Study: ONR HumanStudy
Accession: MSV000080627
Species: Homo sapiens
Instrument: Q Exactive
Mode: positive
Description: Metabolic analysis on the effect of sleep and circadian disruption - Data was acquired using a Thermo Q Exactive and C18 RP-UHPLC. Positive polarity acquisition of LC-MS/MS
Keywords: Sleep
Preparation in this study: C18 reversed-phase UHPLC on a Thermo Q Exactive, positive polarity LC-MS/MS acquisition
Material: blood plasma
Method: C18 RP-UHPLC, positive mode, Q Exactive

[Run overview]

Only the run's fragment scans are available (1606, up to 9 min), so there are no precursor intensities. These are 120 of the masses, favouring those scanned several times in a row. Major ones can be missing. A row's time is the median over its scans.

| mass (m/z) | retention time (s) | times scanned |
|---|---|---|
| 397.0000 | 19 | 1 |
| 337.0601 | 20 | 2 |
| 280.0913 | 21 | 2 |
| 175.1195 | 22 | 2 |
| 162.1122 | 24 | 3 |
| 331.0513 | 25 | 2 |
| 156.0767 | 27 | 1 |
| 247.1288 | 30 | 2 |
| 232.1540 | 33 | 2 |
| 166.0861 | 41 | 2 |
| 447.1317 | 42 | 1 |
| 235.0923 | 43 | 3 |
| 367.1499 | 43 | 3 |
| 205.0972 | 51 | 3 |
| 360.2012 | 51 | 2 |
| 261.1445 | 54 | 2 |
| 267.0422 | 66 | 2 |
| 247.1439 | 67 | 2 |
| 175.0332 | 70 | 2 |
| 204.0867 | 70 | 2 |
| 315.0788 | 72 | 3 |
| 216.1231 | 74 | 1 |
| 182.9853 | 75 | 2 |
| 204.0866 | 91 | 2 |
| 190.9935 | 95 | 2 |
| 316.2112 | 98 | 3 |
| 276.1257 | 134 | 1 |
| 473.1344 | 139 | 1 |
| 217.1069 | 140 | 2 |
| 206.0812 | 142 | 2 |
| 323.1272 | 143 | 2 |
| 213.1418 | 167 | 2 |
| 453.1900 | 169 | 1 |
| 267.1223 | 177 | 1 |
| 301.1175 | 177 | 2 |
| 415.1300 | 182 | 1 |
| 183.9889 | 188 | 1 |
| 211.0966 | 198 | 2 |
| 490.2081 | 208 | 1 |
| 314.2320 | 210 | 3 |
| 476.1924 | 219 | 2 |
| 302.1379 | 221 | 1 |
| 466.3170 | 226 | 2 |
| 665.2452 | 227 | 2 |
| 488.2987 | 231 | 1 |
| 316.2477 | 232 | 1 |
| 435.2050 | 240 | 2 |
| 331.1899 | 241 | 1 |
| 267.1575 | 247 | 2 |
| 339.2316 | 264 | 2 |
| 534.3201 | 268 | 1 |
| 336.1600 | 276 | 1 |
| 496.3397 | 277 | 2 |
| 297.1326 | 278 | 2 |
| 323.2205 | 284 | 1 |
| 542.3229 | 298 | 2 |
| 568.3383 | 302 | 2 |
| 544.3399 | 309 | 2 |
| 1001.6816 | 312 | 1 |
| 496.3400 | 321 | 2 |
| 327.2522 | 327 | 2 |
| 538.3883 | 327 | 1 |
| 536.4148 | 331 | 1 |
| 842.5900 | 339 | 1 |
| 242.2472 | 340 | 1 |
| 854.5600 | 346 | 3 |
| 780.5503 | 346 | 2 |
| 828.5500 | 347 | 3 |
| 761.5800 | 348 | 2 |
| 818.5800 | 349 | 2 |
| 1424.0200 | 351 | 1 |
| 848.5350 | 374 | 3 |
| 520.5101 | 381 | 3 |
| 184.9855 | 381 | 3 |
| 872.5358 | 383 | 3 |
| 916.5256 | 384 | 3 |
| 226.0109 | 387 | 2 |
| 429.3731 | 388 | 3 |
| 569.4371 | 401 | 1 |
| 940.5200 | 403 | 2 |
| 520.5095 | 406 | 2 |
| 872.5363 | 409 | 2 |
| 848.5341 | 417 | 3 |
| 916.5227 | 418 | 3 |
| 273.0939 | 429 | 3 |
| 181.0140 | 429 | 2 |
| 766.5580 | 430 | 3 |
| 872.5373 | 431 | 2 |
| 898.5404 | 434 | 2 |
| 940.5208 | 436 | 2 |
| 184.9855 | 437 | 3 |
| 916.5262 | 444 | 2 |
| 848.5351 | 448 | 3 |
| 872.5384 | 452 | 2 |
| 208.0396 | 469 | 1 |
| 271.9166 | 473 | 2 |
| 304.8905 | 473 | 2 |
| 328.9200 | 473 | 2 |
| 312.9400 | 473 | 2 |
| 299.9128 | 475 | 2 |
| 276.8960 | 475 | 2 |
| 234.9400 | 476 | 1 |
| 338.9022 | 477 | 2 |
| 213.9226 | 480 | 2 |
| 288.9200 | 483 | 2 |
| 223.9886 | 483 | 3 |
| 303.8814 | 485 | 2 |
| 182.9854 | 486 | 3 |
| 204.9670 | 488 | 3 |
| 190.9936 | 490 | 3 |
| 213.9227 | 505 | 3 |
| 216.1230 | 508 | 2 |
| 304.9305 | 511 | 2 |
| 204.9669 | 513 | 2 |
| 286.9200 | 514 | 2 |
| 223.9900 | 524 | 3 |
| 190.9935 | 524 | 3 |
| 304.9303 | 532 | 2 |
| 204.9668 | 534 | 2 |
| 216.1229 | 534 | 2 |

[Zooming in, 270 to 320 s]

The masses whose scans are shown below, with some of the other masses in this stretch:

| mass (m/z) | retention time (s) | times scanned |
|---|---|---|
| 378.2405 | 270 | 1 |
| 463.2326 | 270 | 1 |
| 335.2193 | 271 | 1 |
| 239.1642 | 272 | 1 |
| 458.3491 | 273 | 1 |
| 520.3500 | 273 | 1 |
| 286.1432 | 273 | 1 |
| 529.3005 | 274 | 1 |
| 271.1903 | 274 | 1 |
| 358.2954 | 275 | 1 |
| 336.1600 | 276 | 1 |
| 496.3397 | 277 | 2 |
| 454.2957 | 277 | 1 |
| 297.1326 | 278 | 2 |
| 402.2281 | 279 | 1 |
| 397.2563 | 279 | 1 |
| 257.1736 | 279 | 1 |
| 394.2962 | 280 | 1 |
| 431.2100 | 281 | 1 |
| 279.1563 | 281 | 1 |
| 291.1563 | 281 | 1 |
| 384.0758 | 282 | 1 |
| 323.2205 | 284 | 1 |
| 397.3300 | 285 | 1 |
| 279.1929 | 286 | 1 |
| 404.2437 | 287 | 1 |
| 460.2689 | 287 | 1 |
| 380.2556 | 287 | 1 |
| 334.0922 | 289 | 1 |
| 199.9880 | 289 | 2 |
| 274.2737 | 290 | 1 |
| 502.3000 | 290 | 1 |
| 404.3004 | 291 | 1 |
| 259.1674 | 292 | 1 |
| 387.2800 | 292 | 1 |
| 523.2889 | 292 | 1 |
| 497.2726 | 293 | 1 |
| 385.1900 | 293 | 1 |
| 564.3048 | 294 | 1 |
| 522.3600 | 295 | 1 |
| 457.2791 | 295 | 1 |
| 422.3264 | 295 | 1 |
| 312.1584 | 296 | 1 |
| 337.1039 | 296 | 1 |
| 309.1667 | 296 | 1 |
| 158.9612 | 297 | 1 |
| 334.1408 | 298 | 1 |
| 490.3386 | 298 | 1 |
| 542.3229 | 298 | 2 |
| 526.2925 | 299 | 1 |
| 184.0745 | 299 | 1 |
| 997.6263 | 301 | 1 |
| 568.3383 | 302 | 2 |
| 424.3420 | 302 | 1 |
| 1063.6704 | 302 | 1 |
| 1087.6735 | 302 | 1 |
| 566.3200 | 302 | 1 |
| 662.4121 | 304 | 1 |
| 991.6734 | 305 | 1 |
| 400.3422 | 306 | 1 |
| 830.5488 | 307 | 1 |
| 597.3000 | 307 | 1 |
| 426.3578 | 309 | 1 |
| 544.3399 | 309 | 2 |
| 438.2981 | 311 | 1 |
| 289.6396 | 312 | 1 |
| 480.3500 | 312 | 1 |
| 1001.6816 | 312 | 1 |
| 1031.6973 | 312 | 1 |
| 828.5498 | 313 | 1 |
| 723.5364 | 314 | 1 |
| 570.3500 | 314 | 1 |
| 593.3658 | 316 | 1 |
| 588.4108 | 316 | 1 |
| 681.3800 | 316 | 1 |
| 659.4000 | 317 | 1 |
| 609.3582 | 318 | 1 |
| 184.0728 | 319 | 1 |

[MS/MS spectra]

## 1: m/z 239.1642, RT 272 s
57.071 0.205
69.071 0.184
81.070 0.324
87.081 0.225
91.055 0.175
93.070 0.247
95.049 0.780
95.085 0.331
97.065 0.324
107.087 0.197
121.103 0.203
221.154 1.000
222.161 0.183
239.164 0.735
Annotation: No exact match. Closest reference: FA 18:2;O3 ([M+H-2H2O]+ 293.2111), shifted by -54.0470 (-C4H6). That gives C14H23O3+. The link is tentative.

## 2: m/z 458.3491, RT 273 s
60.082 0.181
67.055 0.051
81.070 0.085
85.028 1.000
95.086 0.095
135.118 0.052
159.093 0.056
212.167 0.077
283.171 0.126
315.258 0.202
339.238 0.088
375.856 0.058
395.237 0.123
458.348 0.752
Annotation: Assigned product ions: 95.086 C7H11+, 85.028 C4H5O2+, 60.082 C3H10N+. [M+H]+ of CAR 18:1;O2, C25H47NO6 (rule-based lipid annotation). Only the carbons, unsaturation and extra oxygens of the chain are known.

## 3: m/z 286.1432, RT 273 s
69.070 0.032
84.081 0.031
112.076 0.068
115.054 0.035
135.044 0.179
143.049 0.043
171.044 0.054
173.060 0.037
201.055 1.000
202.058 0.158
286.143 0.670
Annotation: Peaks explained: 201.055 C12H9O3+, 173.060 C11H9O2+, 171.044 C11H7O2+, 143.049 C10H7O+, 135.044 C8H7O2+, 112.076 C6H10NO+. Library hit: Piperine; C17H19NO3; [M+H]+; O=C(C=CC=Cc1ccc2c(c1)OCO2)N1CCCCC1. Belongs to Alkaloids and derivatives.

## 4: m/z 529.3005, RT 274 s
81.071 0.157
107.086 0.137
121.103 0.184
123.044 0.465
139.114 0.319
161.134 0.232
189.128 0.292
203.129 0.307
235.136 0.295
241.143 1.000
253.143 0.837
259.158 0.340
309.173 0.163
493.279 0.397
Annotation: Mass differences fit 2 H2O to 493.279. By mass alone: 107.086 C8H11+, 81.071 C6H9+.

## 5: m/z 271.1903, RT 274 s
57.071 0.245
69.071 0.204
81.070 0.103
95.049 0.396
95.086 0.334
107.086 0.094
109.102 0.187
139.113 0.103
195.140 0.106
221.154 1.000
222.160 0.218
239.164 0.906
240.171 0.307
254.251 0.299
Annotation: Fragments: 239.164 C14H23O3+, 221.154 C14H21O2+, 95.086 C7H11+, 95.049 C6H7O+, 69.071 C5H9+, 57.071 C4H9+. C15H27O4+; most likely C15H26O4 as [M+H]+. No structure assigned.

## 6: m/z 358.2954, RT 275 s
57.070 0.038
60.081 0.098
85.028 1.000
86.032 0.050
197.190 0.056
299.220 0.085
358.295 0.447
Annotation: Fragments: 299.220 C17H31O4+, 197.190 C13H25O+, 85.028 C4H5O2+, 60.081 C3H10N+. CAR 13:0, C20H39NO4, [M+H]+; acylcarnitine by its class-specific fragments. Branching and the place of the chain on the backbone are not determined.

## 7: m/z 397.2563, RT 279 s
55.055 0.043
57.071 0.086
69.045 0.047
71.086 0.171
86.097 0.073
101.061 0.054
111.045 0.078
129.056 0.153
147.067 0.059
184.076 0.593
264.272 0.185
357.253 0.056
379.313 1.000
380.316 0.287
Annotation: By mass alone: 111.045 C6H7O2+, 101.061 C5H9O2+, 86.097 C5H12N+, 71.086 C5H11+, 57.071 C4H9+.

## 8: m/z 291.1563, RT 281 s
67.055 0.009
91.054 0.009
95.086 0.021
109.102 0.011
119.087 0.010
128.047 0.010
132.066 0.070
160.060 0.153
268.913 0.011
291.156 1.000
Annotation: Ion formula C15H24NaO4+; adduct and structure open. Another ion of the same compound would help confirm this.

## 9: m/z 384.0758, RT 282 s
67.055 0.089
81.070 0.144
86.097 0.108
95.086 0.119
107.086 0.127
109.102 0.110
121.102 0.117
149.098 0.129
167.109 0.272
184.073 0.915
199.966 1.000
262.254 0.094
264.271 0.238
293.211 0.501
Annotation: By mass alone: 121.102 C9H13+, 109.102 C8H13+, 107.086 C8H11+, 95.086 C7H11+, 81.070 C6H9+.

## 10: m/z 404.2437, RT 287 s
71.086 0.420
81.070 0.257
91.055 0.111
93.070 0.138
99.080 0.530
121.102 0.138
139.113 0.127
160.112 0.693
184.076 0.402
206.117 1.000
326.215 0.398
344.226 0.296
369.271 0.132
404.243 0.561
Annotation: By mass alone: 160.112 C11H14N+, 121.102 C9H13+, 93.070 C7H9+, 81.070 C6H9+, 71.086 C5H11+. Formula candidates: C20H38NO5S+ 0.31.

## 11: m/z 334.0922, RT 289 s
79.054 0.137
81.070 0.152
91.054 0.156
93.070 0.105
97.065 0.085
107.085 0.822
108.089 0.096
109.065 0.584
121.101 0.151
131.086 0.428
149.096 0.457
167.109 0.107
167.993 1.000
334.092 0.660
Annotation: By mass alone: 131.086 C10H11+, 121.101 C9H13+, 107.085 C8H11+, 91.054 C7H7+, 81.070 C6H9+. Formula candidates: C11H21NNaO7S+ 0.15.

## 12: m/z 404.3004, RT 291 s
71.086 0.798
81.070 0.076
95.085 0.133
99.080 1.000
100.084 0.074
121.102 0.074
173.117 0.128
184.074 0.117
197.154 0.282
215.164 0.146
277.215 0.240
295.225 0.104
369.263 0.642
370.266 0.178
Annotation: Mass differences fit H2O + NH3 to 369.263. Peaks explained: 369.263 C21H37O5+, 277.215 C18H29O2+, 215.164 C12H23O3+, 197.154 C12H21O2+, 99.080 C6H11O+, 71.086 C5H11+. Tentatively Tricaproin (C6:0), CCCCCC(=O)OCC(COC(=O)CCCCC)OC(=O)CCCCC or a related isomer (C21H38O6, [M+NH4]+).

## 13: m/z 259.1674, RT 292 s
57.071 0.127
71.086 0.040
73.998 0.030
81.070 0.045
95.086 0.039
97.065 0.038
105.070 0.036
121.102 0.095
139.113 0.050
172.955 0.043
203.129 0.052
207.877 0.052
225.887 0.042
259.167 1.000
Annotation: Ion formula probably C17H23O2+. May be an in-source fragment.

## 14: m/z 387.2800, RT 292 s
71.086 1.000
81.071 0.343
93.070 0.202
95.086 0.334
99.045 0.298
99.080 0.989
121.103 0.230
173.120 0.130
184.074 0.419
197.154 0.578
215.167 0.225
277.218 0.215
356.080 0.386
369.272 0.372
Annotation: By mass alone: 99.045 C5H7O2+, 95.086 C7H11+, 93.070 C7H9+, 81.071 C6H9+, 71.086 C5H11+.

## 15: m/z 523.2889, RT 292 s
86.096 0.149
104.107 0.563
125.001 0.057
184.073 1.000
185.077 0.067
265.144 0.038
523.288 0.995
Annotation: By mass alone: 104.107 C5H14NO+, 86.096 C5H12N+.

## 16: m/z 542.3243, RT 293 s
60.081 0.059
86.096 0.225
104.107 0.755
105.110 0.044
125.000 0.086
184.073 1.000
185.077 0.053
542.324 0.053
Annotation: Lipid: LPC 20:5 (C28H48NO7P, [M+H]+).

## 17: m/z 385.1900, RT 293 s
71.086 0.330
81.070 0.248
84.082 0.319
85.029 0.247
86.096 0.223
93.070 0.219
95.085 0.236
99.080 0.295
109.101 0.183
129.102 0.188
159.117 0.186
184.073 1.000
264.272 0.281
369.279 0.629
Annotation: By mass alone: 95.085 C7H11+, 85.029 C4H5O2+, 84.082 C5H10N+, 81.070 C6H9+, 71.086 C5H11+.

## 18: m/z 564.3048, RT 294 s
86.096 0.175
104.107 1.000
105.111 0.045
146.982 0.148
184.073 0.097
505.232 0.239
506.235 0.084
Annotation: Comes out with scan 16, and the two masses fit one molecule, C28H48NO7P, as [M+H]+ there and [M+Na]+ here. Mass differences fit C3H9N to 505.232. Fragments: 505.232 C25H39NaO7P+, 104.107 C5H14NO+, 86.096 C5H12N+. A weak lead: LPC 20:5, C28H48NO7P, [M+Na]+.

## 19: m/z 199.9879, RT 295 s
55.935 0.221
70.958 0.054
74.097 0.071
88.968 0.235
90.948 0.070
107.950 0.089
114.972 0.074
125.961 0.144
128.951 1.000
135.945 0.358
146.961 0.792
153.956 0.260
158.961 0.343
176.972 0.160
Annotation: Likely inorganic or metal-containing ion.

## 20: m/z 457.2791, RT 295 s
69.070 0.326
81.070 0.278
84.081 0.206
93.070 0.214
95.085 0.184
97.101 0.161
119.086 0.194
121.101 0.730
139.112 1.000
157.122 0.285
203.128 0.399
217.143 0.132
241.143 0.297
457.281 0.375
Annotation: By mass alone: 121.101 C9H13+, 93.070 C7H9+, 84.081 C5H10N+, 81.070 C6H9+, 69.070 C5H9+.

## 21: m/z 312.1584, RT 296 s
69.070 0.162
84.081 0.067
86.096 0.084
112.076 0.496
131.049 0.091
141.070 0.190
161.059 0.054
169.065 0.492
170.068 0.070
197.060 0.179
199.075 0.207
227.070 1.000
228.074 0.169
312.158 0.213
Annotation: Fragments: 227.070 C14H11O3+, 112.076 C6H10NO+. [M+H]+ of C19H21NO3, probably Piperettine, O=C(C=CC=CC=Cc1ccc2c(c1)OCO2)N1CCCCC1. Class: Benzodioxoles.
Ranked candidates for C19H21NO3 [M+H]+: 0.72 Piperettine, O=C(C=CC=CC=Cc1ccc2c(c1)OCO2)N1CCCCC1 | 0.28 none of these

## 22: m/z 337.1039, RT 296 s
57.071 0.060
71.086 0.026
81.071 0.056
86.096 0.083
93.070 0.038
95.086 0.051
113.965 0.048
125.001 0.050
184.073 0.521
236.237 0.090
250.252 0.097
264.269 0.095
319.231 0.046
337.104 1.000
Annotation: By mass alone: 95.086 C7H11+, 93.070 C7H9+, 86.096 C5H12N+, 81.071 C6H9+, 57.071 C4H9+.

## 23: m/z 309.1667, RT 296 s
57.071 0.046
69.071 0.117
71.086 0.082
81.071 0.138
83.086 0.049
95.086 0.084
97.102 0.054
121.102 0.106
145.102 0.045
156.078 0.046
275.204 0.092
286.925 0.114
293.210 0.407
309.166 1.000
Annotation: By mass alone: 97.102 C7H13+, 95.086 C7H11+, 81.071 C6H9+, 71.086 C5H11+, 69.071 C5H9+.

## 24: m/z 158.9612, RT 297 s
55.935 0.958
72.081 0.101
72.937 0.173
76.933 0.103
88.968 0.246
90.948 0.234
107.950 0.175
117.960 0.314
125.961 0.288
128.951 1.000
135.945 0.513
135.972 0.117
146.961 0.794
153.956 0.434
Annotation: Likely inorganic or metal-containing ion.

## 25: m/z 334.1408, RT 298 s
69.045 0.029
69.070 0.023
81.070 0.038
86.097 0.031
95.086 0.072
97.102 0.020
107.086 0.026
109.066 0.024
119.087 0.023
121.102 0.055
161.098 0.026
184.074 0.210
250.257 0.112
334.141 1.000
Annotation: Comes out with scan 21, and together they fit one molecule, C19H21NO3, as [M+H]+ there and [M+Na]+ here. Without that clue: By mass alone: 107.086 C8H11+, 95.086 C7H11+, 86.097 C5H12N+, 81.070 C6H9+, 69.045 C3H5N2+.

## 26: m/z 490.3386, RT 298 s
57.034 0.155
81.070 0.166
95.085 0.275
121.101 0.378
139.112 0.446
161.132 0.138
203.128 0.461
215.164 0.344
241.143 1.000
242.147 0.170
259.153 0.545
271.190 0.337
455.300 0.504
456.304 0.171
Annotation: Mass differences fit H2O + NH3 to 455.300. By mass alone: 161.132 C12H17+, 121.101 C9H13+, 95.085 C7H11+, 81.070 C6H9+, 57.034 C3H5O+. Formula candidates: C25H48NO8+ 0.43.

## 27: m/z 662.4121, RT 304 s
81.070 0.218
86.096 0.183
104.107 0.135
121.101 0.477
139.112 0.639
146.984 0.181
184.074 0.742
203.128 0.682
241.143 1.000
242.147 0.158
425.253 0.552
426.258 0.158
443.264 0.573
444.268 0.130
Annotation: By mass alone: 121.101 C9H13+, 104.107 C5H14NO+, 86.096 C5H12N+, 81.070 C6H9+.

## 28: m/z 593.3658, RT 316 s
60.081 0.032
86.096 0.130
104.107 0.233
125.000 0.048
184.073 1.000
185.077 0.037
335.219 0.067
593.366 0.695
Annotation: By mass alone: 104.107 C5H14NO+, 86.096 C5H12N+.

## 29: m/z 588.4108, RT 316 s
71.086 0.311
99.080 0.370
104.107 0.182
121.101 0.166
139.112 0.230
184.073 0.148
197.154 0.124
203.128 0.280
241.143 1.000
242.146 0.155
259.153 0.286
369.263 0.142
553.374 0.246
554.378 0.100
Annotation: Mass differences fit H2O + NH3 to 553.374. Peaks explained: 241.143 C13H21O4+, 99.080 C6H11O+. Ion formula probably C31H58NO9+.

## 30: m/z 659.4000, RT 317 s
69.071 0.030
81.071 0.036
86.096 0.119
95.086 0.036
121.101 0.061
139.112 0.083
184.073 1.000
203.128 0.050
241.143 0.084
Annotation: By mass alone: 121.101 C9H13+, 86.096 C5H12N+.

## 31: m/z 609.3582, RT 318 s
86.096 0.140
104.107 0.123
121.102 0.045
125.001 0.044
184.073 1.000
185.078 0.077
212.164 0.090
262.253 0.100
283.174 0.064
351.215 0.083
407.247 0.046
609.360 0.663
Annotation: By mass alone: 104.107 C5H14NO+, 86.096 C5H12N+.

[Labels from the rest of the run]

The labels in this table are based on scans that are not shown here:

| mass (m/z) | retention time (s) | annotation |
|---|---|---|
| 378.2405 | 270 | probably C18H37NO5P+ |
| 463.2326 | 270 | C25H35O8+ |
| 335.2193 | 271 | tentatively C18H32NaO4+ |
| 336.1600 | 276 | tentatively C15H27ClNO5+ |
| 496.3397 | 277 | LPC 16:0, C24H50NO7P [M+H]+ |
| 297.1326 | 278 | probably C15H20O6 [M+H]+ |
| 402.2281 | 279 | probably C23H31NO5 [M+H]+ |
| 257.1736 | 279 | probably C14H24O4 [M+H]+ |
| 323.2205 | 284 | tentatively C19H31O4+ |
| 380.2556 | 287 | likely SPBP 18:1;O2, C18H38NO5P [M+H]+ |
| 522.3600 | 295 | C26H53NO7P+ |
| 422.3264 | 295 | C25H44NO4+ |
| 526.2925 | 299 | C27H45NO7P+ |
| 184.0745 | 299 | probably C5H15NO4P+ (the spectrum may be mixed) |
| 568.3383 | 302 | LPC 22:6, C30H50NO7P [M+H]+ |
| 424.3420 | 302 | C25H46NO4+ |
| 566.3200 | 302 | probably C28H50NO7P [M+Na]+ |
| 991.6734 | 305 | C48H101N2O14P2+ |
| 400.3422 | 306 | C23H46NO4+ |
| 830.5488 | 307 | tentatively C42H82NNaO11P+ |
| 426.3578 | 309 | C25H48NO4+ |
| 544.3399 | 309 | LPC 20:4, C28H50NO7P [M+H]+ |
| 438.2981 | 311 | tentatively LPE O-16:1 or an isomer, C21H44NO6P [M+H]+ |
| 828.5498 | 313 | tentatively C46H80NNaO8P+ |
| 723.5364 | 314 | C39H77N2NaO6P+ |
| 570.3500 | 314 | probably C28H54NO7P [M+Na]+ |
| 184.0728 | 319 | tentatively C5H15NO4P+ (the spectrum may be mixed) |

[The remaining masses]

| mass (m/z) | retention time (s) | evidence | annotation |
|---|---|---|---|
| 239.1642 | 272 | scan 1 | C14H23O3+ |
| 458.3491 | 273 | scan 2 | CAR 18:1;O2, C25H47NO6 [M+H]+ |
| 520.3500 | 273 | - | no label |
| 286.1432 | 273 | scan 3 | putatively Piperine, C17H19NO3 [M+H]+ |
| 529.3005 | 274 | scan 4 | no label |
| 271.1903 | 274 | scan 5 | probably C15H26O4 [M+H]+ |
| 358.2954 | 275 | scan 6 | CAR 13:0, C20H39NO4 [M+H]+ |
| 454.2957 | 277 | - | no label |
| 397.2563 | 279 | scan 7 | no label |
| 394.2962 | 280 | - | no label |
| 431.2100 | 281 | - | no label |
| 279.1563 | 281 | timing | probably [M+Na]+ of the molecule that gives 257.1736 (C14H24O4) |
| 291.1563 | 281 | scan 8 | probably C15H24NaO4+ |
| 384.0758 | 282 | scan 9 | no label |
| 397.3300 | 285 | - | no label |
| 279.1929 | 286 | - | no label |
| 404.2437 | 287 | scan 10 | no label |
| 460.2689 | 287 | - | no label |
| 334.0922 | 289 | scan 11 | no label |
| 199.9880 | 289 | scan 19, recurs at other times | probably an inorganic or metal-containing ion (perhaps background, or a peak's tail) |
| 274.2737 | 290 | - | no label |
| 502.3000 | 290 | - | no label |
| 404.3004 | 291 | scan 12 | tentatively Tricaproin (C6:0) or an isomer, C21H38O6 [M+NH4]+, often an added standard |
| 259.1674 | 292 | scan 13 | tentatively C17H23O2+ |
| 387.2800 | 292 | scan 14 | no label |
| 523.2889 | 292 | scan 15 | no label |
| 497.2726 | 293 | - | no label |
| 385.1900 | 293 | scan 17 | no label |
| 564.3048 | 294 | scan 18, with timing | probably [M+Na]+ of the molecule that gives 542.3229 (LPC 20:5) |
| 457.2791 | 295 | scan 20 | no label |
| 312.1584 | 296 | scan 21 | likely Piperettine, C19H21NO3 [M+H]+ |
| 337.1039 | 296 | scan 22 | no label |
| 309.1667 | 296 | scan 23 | no label |
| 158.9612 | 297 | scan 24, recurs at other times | probably an inorganic or metal-containing ion (perhaps background, or a peak's tail) |
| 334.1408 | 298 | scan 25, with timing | probably [M+Na]+ of the molecule that gives 312.1584 (likely Piperettine) |
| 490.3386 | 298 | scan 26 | no label |
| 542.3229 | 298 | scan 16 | LPC 20:5, C28H48NO7P [M+H]+ |
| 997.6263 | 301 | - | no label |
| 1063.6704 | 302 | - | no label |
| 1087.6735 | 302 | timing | probably [2M+H]+ of the molecule that gives 566.3200 (C28H50NO7P) |
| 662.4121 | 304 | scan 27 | no label |
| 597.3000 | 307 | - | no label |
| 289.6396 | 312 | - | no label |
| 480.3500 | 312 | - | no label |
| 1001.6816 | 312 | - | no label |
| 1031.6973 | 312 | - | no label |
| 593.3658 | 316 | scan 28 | no label |
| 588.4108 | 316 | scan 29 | tentatively C31H58NO9+ |
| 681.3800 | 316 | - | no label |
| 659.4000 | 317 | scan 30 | no label |
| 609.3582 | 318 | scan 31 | no label |

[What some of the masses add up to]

- At 279 s, 2 masses probably come from one molecule, C14H24O4: 257.1736 [M+H]+ and 279.1563 [M+Na]+.
- At 296 s, 2 masses probably come from one molecule, likely Piperettine (C19H21NO3): 312.1584 [M+H]+ and 334.1408 [M+Na]+.
- At 298 s, 2 masses probably come from one molecule, LPC 20:5 (C28H48NO7P): 542.3229 [M+H]+ and 564.3048 [M+Na]+.
- At 302 s, 2 masses probably come from one molecule, C28H50NO7P: 566.3200 [M+Na]+ and 1087.6735 [2M+H]+.